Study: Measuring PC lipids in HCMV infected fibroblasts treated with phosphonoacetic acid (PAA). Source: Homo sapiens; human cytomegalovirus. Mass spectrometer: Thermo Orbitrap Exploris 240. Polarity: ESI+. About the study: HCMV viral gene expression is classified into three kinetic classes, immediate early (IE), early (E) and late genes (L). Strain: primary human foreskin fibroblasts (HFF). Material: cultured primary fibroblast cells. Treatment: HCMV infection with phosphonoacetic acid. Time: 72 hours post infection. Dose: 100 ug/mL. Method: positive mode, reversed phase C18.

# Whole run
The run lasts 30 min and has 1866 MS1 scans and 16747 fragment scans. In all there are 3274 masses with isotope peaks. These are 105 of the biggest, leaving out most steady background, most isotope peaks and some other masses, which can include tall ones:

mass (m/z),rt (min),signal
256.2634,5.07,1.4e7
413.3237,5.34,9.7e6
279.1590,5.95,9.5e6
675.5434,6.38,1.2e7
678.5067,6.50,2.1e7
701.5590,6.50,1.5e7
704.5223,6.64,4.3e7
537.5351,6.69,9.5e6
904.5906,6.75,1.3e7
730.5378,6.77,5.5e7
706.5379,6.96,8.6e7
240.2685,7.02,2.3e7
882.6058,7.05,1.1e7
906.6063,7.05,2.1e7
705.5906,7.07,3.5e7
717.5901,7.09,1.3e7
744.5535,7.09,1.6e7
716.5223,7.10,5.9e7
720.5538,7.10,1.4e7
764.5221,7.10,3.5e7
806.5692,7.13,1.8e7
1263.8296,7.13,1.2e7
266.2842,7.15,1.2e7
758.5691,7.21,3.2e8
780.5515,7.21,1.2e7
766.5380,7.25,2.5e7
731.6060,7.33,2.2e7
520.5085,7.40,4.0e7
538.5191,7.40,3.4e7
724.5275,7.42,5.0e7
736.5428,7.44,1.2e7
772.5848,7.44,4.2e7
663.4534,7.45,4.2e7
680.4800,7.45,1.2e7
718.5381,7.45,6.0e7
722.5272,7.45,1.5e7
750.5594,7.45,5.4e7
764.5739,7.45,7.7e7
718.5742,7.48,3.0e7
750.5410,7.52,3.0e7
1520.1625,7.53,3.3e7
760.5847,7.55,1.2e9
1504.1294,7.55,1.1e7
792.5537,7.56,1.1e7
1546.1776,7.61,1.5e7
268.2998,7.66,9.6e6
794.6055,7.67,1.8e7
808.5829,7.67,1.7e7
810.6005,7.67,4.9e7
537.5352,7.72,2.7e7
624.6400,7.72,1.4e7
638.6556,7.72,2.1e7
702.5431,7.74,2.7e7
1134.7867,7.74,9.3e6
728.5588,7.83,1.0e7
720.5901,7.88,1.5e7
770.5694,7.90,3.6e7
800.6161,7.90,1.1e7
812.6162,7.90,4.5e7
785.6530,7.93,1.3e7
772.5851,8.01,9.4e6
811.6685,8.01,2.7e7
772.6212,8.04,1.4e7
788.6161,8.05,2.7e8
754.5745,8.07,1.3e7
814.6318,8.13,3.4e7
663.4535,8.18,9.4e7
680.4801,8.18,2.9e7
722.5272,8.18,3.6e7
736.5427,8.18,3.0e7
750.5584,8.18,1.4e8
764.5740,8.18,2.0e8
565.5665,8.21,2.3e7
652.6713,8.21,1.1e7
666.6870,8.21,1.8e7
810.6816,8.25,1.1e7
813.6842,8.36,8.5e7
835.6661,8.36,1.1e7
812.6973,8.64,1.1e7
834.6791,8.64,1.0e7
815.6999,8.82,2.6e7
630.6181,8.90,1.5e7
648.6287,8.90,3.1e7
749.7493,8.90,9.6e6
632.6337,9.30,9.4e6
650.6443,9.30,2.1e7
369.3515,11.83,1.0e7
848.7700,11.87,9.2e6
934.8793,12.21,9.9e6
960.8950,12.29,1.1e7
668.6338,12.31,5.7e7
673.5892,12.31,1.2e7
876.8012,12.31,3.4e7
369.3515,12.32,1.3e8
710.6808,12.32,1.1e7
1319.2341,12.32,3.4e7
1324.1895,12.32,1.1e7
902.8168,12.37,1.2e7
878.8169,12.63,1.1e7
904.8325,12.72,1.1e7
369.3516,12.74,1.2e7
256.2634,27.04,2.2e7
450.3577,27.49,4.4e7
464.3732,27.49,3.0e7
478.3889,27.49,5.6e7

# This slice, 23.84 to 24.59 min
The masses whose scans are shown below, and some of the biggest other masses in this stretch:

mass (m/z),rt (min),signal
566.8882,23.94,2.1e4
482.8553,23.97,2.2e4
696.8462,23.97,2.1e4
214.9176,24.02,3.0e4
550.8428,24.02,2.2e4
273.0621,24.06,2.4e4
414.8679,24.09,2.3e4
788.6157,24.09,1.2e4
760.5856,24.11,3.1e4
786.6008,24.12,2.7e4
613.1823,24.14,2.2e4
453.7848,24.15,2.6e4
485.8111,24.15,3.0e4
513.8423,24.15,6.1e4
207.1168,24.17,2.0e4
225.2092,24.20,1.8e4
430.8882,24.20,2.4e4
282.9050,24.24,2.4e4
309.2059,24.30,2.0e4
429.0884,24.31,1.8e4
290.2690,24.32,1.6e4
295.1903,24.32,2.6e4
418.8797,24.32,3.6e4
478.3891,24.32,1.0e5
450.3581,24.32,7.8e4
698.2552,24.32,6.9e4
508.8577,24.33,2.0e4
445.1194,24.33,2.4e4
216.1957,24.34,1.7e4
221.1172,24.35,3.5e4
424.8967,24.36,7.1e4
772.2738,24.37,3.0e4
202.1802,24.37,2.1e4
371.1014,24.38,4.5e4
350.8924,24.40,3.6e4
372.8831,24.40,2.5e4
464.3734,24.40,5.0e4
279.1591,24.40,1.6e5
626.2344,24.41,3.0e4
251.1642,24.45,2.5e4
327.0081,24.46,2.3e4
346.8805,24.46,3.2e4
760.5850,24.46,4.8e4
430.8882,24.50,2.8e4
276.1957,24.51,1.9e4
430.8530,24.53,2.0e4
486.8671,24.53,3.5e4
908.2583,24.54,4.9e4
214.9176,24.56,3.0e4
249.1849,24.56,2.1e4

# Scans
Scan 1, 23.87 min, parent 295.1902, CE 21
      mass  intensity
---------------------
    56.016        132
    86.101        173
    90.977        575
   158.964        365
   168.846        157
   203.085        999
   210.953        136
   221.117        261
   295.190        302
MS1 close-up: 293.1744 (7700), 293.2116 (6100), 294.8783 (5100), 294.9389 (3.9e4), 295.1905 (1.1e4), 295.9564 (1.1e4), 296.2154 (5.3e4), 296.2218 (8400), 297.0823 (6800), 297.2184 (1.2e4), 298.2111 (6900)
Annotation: Ion formula C17H27O4+; adduct and structure open. Another ion of the same compound would help confirm this. Much of the strong signal is not assigned to this ion. The spectrum may be mixed.

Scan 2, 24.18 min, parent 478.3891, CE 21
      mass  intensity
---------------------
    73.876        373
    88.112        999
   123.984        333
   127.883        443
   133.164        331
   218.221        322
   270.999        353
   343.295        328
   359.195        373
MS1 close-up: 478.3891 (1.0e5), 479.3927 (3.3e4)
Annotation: Tentative composition C29H52NO4+. Much of the strong signal is not assigned to this ion.

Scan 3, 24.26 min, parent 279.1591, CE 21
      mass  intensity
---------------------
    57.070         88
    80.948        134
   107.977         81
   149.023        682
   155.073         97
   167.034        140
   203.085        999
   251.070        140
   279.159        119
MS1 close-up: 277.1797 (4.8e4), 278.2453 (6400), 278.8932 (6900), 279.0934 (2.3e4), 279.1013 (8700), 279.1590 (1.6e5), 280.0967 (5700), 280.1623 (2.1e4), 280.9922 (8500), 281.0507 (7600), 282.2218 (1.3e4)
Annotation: Ion formula C16H23O4+; adduct and structure open. This scan alone may not settle the call.

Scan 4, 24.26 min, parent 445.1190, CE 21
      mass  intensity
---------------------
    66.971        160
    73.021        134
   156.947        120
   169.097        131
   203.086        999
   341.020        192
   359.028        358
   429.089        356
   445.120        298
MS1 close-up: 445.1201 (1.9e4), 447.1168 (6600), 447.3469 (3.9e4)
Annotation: Likely siloxane background ion.

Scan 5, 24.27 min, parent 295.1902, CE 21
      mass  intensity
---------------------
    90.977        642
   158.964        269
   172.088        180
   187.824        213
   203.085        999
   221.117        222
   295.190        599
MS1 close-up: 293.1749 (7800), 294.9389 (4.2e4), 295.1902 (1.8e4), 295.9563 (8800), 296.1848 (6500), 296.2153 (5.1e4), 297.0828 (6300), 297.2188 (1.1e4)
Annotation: Tentative composition C17H27O4+. Another ion of the same compound would help confirm this. Much of the strong signal is not assigned to this ion. The spectrum may be mixed.

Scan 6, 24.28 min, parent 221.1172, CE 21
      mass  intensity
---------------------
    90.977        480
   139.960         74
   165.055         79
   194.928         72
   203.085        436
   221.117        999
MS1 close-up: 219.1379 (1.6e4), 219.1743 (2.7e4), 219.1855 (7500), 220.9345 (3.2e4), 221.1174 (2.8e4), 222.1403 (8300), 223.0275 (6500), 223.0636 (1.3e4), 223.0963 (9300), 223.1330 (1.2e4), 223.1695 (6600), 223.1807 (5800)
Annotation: Tentative composition C13H17O3+. Possibly formed in the source. The spectrum may be mixed.

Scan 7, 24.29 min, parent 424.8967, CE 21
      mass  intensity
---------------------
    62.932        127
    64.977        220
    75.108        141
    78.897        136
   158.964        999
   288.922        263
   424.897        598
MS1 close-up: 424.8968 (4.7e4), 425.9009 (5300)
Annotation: Likely inorganic or metal-containing ion.

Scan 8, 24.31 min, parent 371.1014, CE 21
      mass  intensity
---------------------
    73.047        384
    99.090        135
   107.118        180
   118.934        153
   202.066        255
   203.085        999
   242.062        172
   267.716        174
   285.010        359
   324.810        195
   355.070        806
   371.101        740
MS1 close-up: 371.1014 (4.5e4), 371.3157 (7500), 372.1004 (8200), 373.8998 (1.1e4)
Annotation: Likely siloxane background ion.

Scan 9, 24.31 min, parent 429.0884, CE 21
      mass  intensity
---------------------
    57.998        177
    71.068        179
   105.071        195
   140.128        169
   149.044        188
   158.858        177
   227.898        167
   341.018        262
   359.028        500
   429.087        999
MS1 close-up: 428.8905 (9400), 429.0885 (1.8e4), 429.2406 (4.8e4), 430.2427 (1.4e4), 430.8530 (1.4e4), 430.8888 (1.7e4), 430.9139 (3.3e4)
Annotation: Likely siloxane background ion. This scan alone may not settle the call. The spectrum may be mixed.

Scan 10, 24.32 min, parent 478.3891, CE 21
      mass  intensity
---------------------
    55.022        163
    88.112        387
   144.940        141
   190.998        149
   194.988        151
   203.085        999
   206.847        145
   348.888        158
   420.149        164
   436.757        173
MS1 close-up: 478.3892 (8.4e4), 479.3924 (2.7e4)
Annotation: Tentative composition C29H52NO4+.

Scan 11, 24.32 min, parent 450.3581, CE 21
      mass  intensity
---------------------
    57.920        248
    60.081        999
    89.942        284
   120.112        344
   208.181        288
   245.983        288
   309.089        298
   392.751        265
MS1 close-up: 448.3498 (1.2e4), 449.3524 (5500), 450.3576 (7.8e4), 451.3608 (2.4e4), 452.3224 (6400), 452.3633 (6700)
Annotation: Tentative composition C27H48NO4+. This scan alone may not settle the call. Much of the strong signal is not assigned to this ion.

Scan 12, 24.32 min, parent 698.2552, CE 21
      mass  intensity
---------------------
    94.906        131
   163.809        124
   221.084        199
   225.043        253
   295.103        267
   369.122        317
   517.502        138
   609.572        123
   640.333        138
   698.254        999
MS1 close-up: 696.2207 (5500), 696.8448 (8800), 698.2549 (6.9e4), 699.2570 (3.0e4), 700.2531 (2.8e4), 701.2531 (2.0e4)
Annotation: Likely siloxane background ion. This scan alone may not settle the call.

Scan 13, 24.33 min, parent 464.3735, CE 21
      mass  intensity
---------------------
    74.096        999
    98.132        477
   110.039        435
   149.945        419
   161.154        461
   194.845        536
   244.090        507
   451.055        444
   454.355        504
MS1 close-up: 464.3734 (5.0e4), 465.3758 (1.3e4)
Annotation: Tentative composition C28H50NO4+. Much of the strong signal is not assigned to this ion.

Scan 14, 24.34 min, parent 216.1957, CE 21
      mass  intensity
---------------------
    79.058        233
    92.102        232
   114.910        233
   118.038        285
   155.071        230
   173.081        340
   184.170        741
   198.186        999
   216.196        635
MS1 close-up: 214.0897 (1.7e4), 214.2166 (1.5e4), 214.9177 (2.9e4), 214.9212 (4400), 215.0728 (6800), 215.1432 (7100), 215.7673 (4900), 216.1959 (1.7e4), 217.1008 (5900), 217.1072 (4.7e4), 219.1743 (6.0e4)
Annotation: Ion C12H26NO2+, likely [M+H]+ of C12H25NO2; structure open.
Annotated peaks: 216.196 precursor | 198.186 C12H24NO+ | 184.170 C11H22NO+

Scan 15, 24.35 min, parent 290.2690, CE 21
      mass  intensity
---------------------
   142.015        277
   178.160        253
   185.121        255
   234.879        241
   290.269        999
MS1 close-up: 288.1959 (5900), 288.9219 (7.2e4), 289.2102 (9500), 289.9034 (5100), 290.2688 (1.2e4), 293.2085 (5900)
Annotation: Tentative composition C16H36NO3+. Much of the strong signal is not assigned to this ion.

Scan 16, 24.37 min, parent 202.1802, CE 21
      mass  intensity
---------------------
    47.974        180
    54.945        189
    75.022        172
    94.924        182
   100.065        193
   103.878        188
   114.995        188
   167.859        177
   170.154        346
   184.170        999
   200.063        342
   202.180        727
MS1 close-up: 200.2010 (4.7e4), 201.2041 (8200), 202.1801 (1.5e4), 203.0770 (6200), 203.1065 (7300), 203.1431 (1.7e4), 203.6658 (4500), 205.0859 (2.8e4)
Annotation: Ion C11H24NO2+, likely [M+H]+ of C11H23NO2; structure open.

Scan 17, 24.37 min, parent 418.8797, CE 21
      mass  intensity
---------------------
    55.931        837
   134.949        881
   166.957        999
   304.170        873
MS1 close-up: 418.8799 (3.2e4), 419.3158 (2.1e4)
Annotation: Likely inorganic or metal-containing ion.

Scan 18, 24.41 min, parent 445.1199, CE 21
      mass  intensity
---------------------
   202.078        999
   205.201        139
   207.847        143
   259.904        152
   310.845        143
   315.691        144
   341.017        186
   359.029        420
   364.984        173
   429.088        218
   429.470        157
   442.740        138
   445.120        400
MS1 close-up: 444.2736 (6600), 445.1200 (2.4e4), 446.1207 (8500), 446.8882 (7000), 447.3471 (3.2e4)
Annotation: Likely siloxane background ion. This scan alone may not settle the call.

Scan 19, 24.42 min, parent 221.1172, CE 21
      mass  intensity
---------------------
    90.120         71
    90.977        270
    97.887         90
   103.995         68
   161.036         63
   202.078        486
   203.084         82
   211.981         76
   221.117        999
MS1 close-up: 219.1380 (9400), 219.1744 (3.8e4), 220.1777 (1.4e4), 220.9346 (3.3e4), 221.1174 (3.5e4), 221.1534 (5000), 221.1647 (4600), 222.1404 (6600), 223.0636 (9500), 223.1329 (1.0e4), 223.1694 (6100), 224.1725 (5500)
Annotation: Tentative composition C13H17O3+. Possibly formed in the source. The spectrum may be mixed.

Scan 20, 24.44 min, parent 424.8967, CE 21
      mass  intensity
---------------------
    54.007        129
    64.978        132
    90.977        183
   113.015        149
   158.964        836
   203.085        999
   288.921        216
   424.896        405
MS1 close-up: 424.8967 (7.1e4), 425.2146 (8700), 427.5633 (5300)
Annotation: Likely inorganic or metal-containing ion. This scan alone may not settle the call.

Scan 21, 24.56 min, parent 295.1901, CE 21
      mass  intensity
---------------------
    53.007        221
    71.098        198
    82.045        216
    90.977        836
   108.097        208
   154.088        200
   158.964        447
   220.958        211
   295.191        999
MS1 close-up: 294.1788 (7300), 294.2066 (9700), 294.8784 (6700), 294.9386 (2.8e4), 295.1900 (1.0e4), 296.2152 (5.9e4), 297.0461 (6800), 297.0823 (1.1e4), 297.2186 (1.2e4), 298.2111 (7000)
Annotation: Tentative composition C17H27O4+. Another ion of the same compound would help confirm this. Much of the strong signal is not assigned to this ion. The spectrum may be mixed.

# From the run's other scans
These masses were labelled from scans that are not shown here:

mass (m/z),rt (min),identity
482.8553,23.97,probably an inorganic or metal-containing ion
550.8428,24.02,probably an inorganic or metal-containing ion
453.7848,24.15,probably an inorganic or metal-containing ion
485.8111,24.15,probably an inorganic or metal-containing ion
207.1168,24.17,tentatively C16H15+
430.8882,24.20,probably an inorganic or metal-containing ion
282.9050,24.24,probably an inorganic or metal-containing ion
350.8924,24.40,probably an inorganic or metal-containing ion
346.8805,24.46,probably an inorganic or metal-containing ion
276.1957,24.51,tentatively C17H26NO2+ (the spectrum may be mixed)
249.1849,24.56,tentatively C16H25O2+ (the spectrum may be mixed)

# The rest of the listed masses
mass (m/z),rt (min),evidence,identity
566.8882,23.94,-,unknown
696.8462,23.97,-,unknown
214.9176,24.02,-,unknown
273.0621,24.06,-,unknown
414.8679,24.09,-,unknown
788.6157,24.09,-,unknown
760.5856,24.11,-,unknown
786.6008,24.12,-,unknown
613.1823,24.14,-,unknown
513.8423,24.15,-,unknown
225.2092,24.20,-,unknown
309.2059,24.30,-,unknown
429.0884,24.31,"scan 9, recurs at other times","probably a siloxane background ion (perhaps background, or a peak's tail)"
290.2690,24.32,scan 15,tentatively C16H36NO3+ (the spectrum may be mixed)
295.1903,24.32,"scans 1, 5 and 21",probably C17H27O4+ (the spectrum may be mixed)
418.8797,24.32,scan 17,probably an inorganic or metal-containing ion
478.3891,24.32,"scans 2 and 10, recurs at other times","tentatively C29H52NO4+ (the spectrum may be mixed) (perhaps background, or a peak's tail)"
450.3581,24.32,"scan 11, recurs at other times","tentatively C27H48NO4+ (the spectrum may be mixed) (perhaps background, or a peak's tail)"
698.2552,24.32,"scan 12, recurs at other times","probably a siloxane background ion (perhaps background, or a peak's tail)"
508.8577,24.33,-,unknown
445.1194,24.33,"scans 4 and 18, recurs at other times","probably a siloxane background ion (perhaps background, or a peak's tail)"
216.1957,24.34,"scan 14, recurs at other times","probably C12H25NO2 [M+H]+ (perhaps background, or a peak's tail)"
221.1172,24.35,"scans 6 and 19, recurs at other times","tentatively C13H17O3+ (the spectrum may be mixed) (perhaps background, or a peak's tail)"
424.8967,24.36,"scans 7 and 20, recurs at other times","probably an inorganic or metal-containing ion (perhaps background, or a peak's tail)"
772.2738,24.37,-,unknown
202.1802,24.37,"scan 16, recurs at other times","probably C11H23NO2 [M+H]+ (perhaps background, or a peak's tail)"
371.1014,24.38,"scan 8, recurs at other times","probably a siloxane background ion (perhaps background, or a peak's tail)"
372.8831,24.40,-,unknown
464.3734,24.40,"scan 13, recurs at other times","tentatively C28H50NO4+ (the spectrum may be mixed) (perhaps background, or a peak's tail)"
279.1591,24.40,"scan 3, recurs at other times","probably C16H23O4+ (perhaps background, or a peak's tail)"
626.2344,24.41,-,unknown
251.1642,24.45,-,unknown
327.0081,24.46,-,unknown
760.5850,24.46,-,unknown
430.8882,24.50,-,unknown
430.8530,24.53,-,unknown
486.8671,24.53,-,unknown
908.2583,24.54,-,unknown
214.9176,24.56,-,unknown